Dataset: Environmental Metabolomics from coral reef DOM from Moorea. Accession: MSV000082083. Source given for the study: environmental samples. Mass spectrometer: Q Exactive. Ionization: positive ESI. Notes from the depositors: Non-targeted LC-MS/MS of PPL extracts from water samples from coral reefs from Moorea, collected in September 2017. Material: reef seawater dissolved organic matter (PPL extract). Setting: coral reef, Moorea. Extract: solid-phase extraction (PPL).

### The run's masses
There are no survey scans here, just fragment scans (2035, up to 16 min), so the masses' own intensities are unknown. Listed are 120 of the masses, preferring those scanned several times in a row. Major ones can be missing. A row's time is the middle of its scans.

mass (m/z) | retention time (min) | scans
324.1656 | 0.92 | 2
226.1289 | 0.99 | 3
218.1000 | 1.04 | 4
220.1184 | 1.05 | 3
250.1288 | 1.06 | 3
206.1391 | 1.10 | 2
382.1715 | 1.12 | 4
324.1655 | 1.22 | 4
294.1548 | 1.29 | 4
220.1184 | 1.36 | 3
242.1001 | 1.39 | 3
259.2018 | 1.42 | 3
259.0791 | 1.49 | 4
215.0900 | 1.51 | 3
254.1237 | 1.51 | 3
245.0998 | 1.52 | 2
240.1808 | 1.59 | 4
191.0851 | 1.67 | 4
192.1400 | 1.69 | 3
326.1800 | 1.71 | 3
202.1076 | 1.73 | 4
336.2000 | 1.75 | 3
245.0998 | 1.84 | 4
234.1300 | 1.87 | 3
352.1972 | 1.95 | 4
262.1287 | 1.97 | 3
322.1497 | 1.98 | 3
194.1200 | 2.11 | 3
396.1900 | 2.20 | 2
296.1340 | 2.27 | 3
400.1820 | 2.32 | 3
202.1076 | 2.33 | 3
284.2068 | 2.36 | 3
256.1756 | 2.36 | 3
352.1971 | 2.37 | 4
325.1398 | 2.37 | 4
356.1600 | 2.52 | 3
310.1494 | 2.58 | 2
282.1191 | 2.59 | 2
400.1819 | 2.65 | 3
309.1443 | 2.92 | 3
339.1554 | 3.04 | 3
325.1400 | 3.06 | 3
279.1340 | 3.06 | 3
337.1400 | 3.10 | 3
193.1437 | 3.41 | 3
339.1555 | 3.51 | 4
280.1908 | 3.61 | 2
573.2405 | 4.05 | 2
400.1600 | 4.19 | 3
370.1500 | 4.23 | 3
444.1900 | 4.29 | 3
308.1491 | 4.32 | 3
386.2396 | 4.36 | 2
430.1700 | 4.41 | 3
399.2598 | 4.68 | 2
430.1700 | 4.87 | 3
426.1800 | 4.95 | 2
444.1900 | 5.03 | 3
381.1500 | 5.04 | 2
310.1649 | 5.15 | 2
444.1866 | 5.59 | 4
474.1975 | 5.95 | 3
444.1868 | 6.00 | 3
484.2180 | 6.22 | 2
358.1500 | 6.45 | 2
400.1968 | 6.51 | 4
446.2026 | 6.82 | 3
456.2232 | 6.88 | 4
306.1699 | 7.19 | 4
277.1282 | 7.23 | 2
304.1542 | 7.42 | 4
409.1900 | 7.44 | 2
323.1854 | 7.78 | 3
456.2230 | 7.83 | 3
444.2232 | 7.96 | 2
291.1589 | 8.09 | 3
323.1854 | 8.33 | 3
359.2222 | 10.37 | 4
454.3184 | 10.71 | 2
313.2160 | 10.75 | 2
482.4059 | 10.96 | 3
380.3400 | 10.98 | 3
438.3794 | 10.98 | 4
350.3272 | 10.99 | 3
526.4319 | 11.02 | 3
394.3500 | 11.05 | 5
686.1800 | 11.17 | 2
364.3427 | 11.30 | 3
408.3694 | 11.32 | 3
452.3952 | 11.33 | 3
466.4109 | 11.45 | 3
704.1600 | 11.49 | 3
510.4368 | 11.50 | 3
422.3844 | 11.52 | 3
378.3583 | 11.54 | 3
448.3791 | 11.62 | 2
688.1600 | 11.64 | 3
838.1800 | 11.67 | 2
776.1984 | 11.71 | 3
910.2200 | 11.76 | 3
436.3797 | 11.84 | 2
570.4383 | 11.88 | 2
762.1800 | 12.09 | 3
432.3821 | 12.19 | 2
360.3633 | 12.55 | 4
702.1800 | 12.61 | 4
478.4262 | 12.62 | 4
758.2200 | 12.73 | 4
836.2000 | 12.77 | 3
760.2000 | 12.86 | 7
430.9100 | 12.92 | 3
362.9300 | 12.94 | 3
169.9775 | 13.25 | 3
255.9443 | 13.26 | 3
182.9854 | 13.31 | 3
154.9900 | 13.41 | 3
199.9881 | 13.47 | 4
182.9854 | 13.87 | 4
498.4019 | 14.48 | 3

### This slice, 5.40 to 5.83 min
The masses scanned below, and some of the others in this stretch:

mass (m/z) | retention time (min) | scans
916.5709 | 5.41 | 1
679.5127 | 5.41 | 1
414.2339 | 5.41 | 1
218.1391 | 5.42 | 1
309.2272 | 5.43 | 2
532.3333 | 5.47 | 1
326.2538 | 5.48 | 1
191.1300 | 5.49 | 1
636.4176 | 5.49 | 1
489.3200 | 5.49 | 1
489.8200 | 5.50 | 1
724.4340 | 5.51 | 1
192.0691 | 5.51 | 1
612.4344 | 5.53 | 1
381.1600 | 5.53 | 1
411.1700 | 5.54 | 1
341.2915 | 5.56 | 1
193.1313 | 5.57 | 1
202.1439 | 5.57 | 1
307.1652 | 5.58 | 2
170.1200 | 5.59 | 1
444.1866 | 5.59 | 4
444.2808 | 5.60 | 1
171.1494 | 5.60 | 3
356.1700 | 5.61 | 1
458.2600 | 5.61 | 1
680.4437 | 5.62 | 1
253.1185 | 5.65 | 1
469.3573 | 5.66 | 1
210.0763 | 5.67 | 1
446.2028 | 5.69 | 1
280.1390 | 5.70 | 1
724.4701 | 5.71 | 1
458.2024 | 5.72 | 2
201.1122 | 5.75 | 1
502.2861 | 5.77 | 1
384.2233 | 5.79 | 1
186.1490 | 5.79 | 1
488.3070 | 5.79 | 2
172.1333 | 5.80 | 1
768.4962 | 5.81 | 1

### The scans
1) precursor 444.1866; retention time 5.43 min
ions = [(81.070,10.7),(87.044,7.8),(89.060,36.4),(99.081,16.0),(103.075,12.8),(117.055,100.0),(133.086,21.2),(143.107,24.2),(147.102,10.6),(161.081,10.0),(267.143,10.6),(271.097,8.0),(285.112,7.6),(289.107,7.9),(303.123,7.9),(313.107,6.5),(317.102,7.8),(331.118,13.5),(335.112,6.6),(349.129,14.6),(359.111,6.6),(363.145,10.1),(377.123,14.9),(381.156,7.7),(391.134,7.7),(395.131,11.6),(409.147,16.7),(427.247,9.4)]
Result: C20H30NO10+; most likely C20H26O10 as [M+NH4]+. No structure assigned.
Annotated peaks:
81.070: C6H9+
87.044: C4H7O2+
89.060: C4H9O2+
99.081: C6H11O+
103.075: C5H11O2+
117.055: C5H9O3+
133.086: C6H13O3+
143.107: C8H15O2+
147.102: C7H15O3+
161.081: C7H13O4+
267.143: C11H23O7+
285.112: C17H17O4+
303.123: C17H19O5+
313.107: C18H17O5+
317.102: C17H17O6+
331.118: C18H19O6+
335.112: C17H19O7+
349.129: C18H21O7+
363.145: C19H23O7+
377.123: C19H21O8+

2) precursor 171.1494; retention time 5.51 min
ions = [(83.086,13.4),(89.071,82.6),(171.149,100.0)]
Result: C9H19N2O+; most likely C9H18N2O as [M+H]+. No structure assigned.
Annotated peaks:
83.086: C6H11+
89.071: C3H9N2O+
171.149: precursor
Chance of each structure for C9H18N2O [M+H]+:
0.08 2-amino-N-cyclohexylpropanamide, CC(N)C(=O)NC1CCCCC1
0.04 2-(methylamino)-N-(1-methylcyclopentyl)acetamide, CNCC(=O)NC1(C)CCCC1
0.04 1-Cyclohexyl-3-ethylurea, CCNC(=O)NC1CCCCC1
0.84 none of these

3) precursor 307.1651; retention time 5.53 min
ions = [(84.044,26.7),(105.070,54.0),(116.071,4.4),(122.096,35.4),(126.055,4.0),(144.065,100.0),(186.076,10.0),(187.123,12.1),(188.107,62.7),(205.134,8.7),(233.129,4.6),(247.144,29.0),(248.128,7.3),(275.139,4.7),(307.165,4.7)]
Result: C16H23N2O4+; most likely C16H22N2O4 as [M+H]+. No structure assigned.
Annotated peaks:
84.044: C4H6NO+
105.070: C8H9+
116.071: C5H10NO2+
122.096: C8H12N+
144.065: C6H10NO3+
186.076: C8H12NO4+
187.123: C12H15N2+
188.107: C12H14NO+
205.134: C12H17N2O+
233.129: C13H17N2O2+
247.144: C14H19N2O2+
248.128: C14H18NO3+
275.139: C15H19N2O3+
307.165: precursor
Chance of each structure for C16H22N2O4 [M+H]+:
0.21 COC(=O)C(CCC(=O)NCCc1ccccc1)NC(C)=O (in silico)
0.79 none of these

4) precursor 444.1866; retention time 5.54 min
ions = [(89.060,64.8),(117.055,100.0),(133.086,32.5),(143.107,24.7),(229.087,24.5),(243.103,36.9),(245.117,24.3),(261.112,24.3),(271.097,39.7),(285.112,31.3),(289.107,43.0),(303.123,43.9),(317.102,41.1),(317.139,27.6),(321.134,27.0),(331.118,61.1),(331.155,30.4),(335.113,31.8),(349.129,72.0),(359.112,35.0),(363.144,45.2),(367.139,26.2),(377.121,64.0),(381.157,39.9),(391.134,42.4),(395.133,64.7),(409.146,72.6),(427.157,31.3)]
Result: Ion formula C20H30NO10+; adduct and structure open.
Annotated peaks:
89.060: C4H9O2+
117.055: C5H9O3+
133.086: C6H13O3+
143.107: C8H15O2+
229.087: C14H13O3+
243.103: C15H15O3+
245.117: C15H17O3+
261.112: C15H17O4+
285.112: C17H17O4+
303.123: C17H19O5+
317.102: C17H17O6+
317.139: C18H21O5+
321.134: C17H21O6+
331.118: C18H19O6+
331.155: C19H23O5+
335.113: C17H19O7+
349.129: C18H21O7+
359.112: C19H19O7+
363.144: C19H23O7+
367.139: C18H23O8+
395.133: C19H23O9+

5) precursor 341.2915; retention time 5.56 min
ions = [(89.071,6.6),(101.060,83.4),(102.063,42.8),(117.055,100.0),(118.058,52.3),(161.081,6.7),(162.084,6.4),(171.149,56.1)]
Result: Best ion formula, uncertain: C18H37N4O2+. A better scan would help confirm this.

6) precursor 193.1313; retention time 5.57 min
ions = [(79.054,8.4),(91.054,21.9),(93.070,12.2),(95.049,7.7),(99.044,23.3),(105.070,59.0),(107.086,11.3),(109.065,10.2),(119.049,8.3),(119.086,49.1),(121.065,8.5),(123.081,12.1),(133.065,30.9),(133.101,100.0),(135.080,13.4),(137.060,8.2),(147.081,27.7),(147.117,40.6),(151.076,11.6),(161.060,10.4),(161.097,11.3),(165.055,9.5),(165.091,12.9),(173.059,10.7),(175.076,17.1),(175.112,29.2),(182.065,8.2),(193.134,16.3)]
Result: Ion formula C9H18N2NaO+; adduct and structure open. This ion alone may not settle the call. Much of the strong signal is not assigned to this ion.

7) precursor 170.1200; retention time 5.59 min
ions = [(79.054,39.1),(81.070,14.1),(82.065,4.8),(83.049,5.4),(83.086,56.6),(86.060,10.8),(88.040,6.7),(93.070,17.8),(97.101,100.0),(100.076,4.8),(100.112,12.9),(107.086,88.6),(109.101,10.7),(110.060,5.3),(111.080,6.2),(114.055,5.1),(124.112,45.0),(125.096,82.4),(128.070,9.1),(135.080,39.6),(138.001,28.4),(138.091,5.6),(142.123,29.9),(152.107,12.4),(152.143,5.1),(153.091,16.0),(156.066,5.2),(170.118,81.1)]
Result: C9H16NO2+; most likely C9H15NO2 as [M+H]+. No structure assigned.
Annotated peaks:
79.054: C6H7+
81.070: C6H9+
82.065: C5H8N+
83.049: C5H7O+
83.086: C6H11+
86.060: C4H8NO+
88.040: C3H6NO2+
93.070: C7H9+
97.101: C7H13+
100.076: C5H10NO+
100.112: C6H14N+
107.086: C8H11+
109.101: C8H13+
110.060: C6H8NO+
111.080: C7H11O+
114.055: C5H8NO2+
124.112: C8H14N+
125.096: C8H13O+
128.070: C6H10NO2+
135.080: C9H11O+
138.091: C8H12NO+
142.123: C8H16NO+
152.107: C9H14NO+
153.091: C9H13O2+
170.118: precursor

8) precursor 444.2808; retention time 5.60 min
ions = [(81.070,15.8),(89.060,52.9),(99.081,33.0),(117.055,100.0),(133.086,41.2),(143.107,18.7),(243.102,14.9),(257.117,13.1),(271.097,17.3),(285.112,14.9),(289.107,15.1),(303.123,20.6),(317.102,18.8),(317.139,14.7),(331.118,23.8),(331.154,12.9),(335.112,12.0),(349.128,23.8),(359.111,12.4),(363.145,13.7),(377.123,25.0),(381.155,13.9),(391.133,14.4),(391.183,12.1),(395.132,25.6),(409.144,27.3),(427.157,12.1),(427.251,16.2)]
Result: C19H42NO10+; most likely C19H38O10 as [M+NH4]+. No structure assigned. Much of the strong signal is not assigned to this ion.

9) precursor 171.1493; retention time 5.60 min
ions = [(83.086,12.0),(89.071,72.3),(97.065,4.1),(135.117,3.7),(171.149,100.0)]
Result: Ion formula C9H19N2O+; adduct and structure open.
Annotated peaks:
83.086: C6H11+
89.071: C3H9N2O+
97.065: C6H9O+
171.149: precursor

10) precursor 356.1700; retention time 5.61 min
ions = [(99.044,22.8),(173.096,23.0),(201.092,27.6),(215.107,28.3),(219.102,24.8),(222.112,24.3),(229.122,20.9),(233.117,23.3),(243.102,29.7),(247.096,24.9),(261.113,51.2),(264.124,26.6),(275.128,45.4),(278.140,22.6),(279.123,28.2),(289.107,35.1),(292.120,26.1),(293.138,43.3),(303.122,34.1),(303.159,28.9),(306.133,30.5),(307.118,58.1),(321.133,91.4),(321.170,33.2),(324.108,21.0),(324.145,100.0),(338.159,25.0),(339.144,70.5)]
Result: Losses from the precursor: NH3 to 339.144, H2O to 338.159, CH4O to 324.145, H2O + NH3 to 321.133. Tentative formulas, best first: C17H26NO7+, score 0.83. Under C17H26NO7+: fragments: 339.144 C17H23O7+, 338.159 C17H24NO6+, 324.145 C16H22NO6+, 321.133 C17H21O6+, 307.118 C16H19O6+, 306.133 C16H20NO5+, 303.122 C17H19O5+, 293.138 C16H21O5+, 289.107 C16H17O5+, 279.123 C15H19O5+, 275.128 C16H19O4+, 264.124 C14H18NO4+, 261.113 C15H17O4+, 247.096 C14H15O4+, 243.102 C15H15O3+, 233.117 C14H17O3+, 229.122 C15H17O2+, 222.112 C12H16NO3+, 219.102 C13H15O3+, 215.107 C14H15O2+, 173.096 C12H13O+, 99.044 C5H7O2+.

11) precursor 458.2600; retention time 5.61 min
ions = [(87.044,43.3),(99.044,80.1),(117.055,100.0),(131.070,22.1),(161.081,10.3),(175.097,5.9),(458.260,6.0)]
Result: C19H40NO11+; most likely C19H36O11 as [M+NH4]+. No structure assigned.
Annotated peaks:
87.044: C4H7O2+
99.044: C5H7O2+
117.055: C5H9O3+
131.070: C6H11O3+
161.081: C7H13O4+
175.097: C8H15O4+
458.260: precursor
Chance of each structure for C19H36O11 [M+NH4]+:
0.22 COC(=O)CCOCCOCCOCCOCCOCCOCCOCCC(=O)O
0.14 COC(=O)CCOCCOCCOCCOCCOCCOCCOCC(=O)OC
0.64 none of these

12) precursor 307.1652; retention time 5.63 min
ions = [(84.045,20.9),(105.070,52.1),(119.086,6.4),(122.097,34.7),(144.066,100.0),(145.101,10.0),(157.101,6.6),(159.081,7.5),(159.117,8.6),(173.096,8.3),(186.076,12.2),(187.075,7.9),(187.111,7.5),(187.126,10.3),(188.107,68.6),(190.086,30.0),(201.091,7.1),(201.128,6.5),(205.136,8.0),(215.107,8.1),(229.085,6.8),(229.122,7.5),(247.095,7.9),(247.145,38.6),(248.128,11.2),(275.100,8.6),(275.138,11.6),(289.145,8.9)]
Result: C16H23N2O4+; most likely C16H22N2O4 as [M+H]+. No structure assigned. Class: Carboxylic acids and derivatives.
Annotated peaks:
84.045: C4H6NO+
105.070: C8H9+
119.086: C9H11+
122.097: C8H12N+
144.066: C6H10NO3+
145.101: C11H13+
157.101: C12H13+
159.081: C11H11O+
159.117: C12H15+
173.096: C12H13O+
186.076: C8H12NO4+
187.075: C12H11O2+
187.111: C13H15O+
188.107: C12H14NO+
190.086: C11H12NO2+
201.091: C13H13O2+
201.128: C14H17O+
215.107: C14H15O2+
248.128: C14H18NO3+
Chance of each structure for C16H22N2O4 [M+H]+:
0.21 COC(=O)C(CCC(=O)NCCc1ccccc1)NC(C)=O (in silico)
0.79 none of these

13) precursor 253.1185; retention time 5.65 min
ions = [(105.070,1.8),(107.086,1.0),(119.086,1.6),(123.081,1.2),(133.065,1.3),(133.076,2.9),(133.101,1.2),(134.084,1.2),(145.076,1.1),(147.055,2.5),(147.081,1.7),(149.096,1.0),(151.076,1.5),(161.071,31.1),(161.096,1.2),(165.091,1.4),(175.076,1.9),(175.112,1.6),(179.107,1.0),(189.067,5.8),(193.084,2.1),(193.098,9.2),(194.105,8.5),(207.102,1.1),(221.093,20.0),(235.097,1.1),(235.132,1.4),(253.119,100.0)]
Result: C12H17N2O4+; most likely C12H16N2O4 as [M+H]+. No structure assigned.
Annotated peaks:
105.070: C8H9+
119.086: C9H11+
133.065: C9H9O+
133.076: C8H9N2+
147.055: C8H7N2O+
147.081: C10H11O+
151.076: C9H11O2+
161.071: C9H9N2O+
165.091: C10H13O2+
175.076: C11H11O2+
189.067: C10H9N2O2+
193.098: C10H13N2O2+
194.105: C10H14N2O2+•
253.119: precursor
Chance of each structure for C12H16N2O4 [M+H]+:
0.11 methyl 3-[5-(3-methoxy-3-oxopropyl)pyrazin-2-yl]propanoate, COC(=O)CCc1cnc(CCC(=O)OC)cn1
0.89 none of these

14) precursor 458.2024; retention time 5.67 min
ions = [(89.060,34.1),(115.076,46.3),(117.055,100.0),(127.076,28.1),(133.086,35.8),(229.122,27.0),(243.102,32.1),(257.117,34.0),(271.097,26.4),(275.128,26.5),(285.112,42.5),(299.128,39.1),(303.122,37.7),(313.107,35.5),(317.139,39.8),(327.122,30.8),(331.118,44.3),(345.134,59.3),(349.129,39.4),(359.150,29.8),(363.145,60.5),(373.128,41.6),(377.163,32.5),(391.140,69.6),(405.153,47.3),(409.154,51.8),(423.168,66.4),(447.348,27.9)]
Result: Ion formula C21H32NO10+; adduct and structure open.
Annotated peaks:
89.060: C4H9O2+
115.076: C6H11O2+
117.055: C5H9O3+
127.076: C7H11O2+
133.086: C6H13O3+
229.122: C15H17O2+
243.102: C15H15O3+
275.128: C16H19O4+
299.128: C18H19O4+
313.107: C18H17O5+
317.139: C18H21O5+
327.122: C19H19O5+
331.118: C18H19O6+
345.134: C19H21O6+
349.129: C18H21O7+
359.150: C20H23O6+
363.145: C19H23O7+
373.128: C20H21O7+
391.140: C20H23O8+

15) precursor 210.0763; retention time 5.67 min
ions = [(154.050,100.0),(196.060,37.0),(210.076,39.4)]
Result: Ion formula C10H12NO4+; adduct and structure open.
Annotated peaks:
154.050: C7H8NO3+
196.060: C9H10NO4+
210.076: precursor

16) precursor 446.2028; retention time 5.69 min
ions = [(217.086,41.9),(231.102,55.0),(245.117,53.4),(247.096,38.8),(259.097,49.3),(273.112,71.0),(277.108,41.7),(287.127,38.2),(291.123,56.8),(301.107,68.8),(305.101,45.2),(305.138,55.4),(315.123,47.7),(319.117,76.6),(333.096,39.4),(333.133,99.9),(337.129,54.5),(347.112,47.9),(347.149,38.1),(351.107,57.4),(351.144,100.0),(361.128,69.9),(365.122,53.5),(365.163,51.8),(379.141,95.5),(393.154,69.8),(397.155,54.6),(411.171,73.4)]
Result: C20H32NO10+; most likely C20H28O10 as [M+NH4]+. No structure assigned.
Annotated peaks:
217.086: C13H13O3+
231.102: C14H15O3+
245.117: C15H17O3+
287.127: C17H19O4+
301.107: C17H17O5+
305.138: C17H21O5+
315.123: C18H19O5+
319.117: C17H19O6+
333.133: C18H21O6+
337.129: C17H21O7+
347.112: C18H19O7+
347.149: C19H23O6+
351.107: C17H19O8+
351.144: C18H23O7+
361.128: C19H21O7+
393.154: C20H25O8+

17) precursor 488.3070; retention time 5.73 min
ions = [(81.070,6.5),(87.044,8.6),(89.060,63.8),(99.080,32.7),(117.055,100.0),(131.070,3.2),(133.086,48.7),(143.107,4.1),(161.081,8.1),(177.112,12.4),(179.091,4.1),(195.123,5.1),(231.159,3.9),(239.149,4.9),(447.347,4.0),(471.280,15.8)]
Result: C21H46NO11+; most likely C21H42O11 as [M+NH4]+. No structure assigned.
Annotated peaks:
81.070: C6H9+
87.044: C4H7O2+
89.060: C4H9O2+
99.080: C6H11O+
117.055: C5H9O3+
133.086: C6H13O3+
143.107: C8H15O2+
161.081: C7H13O4+
177.112: C8H17O4+
179.091: C7H15O5+
195.123: C8H19O5+
239.149: C10H23O6+
471.280: C21H43O11+

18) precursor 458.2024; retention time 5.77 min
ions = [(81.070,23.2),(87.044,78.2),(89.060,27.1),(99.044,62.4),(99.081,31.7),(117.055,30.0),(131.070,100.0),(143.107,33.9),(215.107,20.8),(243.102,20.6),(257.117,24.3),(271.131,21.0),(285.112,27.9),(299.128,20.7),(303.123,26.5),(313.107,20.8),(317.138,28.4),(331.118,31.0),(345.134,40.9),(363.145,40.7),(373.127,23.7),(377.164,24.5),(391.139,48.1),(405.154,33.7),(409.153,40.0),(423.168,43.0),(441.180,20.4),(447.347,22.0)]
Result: C21H32NO10+; most likely C21H28O10 as [M+NH4]+. No structure assigned.
Annotated peaks:
81.070: C6H9+
87.044: C4H7O2+
89.060: C4H9O2+
99.044: C5H7O2+
99.081: C6H11O+
117.055: C5H9O3+
131.070: C6H11O3+
143.107: C8H15O2+
215.107: C14H15O2+
243.102: C15H15O3+
299.128: C18H19O4+
313.107: C18H17O5+
317.138: C18H21O5+
331.118: C18H19O6+
345.134: C19H21O6+
363.145: C19H23O7+
391.139: C20H23O8+
405.154: C21H25O8+

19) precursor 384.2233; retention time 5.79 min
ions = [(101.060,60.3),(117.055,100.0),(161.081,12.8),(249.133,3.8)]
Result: C16H34NO9+; most likely C16H30O9 as [M+NH4]+. No structure assigned.
Annotated peaks:
101.060: C5H9O2+
117.055: C5H9O3+
161.081: C7H13O4+
Chance of each structure for C16H30O9 [M+NH4]+:
0.10 CCOC(=O)CCOCCOCCOCCOCCOCC(=O)OC
0.05 COC(=O)COCCOCCOCCOCCOCCOCC(C)=O (in silico)
0.85 none of these

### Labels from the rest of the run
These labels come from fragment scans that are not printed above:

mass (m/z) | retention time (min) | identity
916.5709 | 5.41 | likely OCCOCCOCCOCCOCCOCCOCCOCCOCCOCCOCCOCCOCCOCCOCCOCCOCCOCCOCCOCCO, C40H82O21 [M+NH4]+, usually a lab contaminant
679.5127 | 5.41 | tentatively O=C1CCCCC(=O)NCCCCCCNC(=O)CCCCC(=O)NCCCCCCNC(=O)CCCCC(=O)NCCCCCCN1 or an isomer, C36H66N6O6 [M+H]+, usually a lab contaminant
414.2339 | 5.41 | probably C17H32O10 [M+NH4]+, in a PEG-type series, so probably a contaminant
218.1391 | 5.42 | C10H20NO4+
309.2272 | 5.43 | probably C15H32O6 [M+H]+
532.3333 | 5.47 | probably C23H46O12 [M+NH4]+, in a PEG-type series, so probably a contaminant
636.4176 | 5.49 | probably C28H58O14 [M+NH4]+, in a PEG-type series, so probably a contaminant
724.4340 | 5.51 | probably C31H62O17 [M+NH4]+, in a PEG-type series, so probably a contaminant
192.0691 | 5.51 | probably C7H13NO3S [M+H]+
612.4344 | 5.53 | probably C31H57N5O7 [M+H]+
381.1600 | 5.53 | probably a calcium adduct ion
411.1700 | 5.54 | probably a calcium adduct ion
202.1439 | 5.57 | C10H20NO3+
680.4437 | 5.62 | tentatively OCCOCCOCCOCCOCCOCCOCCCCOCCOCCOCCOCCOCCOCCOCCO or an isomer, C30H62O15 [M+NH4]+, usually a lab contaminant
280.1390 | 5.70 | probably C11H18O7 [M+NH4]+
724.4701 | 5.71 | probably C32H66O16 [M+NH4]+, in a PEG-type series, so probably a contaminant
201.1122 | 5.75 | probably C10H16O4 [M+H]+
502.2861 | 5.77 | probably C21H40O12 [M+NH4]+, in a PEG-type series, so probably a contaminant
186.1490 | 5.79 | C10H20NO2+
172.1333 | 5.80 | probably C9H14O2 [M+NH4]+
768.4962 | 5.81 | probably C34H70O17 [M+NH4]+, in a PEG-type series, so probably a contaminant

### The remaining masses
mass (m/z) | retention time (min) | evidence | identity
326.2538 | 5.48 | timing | probably [M+NH4]+ of the molecule that gives 309.2272 (C15H32O6)
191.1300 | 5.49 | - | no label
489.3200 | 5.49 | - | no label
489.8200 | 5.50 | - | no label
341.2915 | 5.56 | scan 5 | tentatively C18H37N4O2+
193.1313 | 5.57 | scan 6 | probably C9H18N2NaO+ (the spectrum may be mixed)
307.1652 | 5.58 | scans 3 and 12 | probably C16H22N2O4 [M+H]+
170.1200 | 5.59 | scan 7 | probably C9H15NO2 [M+H]+
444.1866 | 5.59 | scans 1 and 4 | probably C20H26O10 [M+NH4]+
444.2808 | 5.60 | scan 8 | probably C19H38O10 [M+NH4]+ (the spectrum may be mixed), in a PEG-type series, so probably a contaminant
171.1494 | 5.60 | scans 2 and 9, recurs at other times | probably C9H18N2O [M+H]+ (perhaps background, or a peak's tail)
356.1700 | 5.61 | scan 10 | no label
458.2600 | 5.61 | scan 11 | probably C19H36O11 [M+NH4]+, in a PEG-type series, so probably a contaminant
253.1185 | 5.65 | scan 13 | probably C12H16N2O4 [M+H]+
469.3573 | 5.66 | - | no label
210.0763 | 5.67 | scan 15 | C10H12NO4+
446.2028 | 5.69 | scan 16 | probably C20H28O10 [M+NH4]+
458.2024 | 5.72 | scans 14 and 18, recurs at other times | probably C21H28O10 [M+NH4]+ (perhaps background, or a peak's tail)
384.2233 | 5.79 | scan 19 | probably C16H30O9 [M+NH4]+, in a PEG-type series, so probably a contaminant
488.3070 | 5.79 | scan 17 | probably C21H42O11 [M+NH4]+, in a PEG-type series, so probably a contaminant

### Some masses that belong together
- At 5.43 min, 2 masses probably come from one molecule, C15H32O6: 309.2272 [M+H]+ and 326.2538 [M+NH4]+.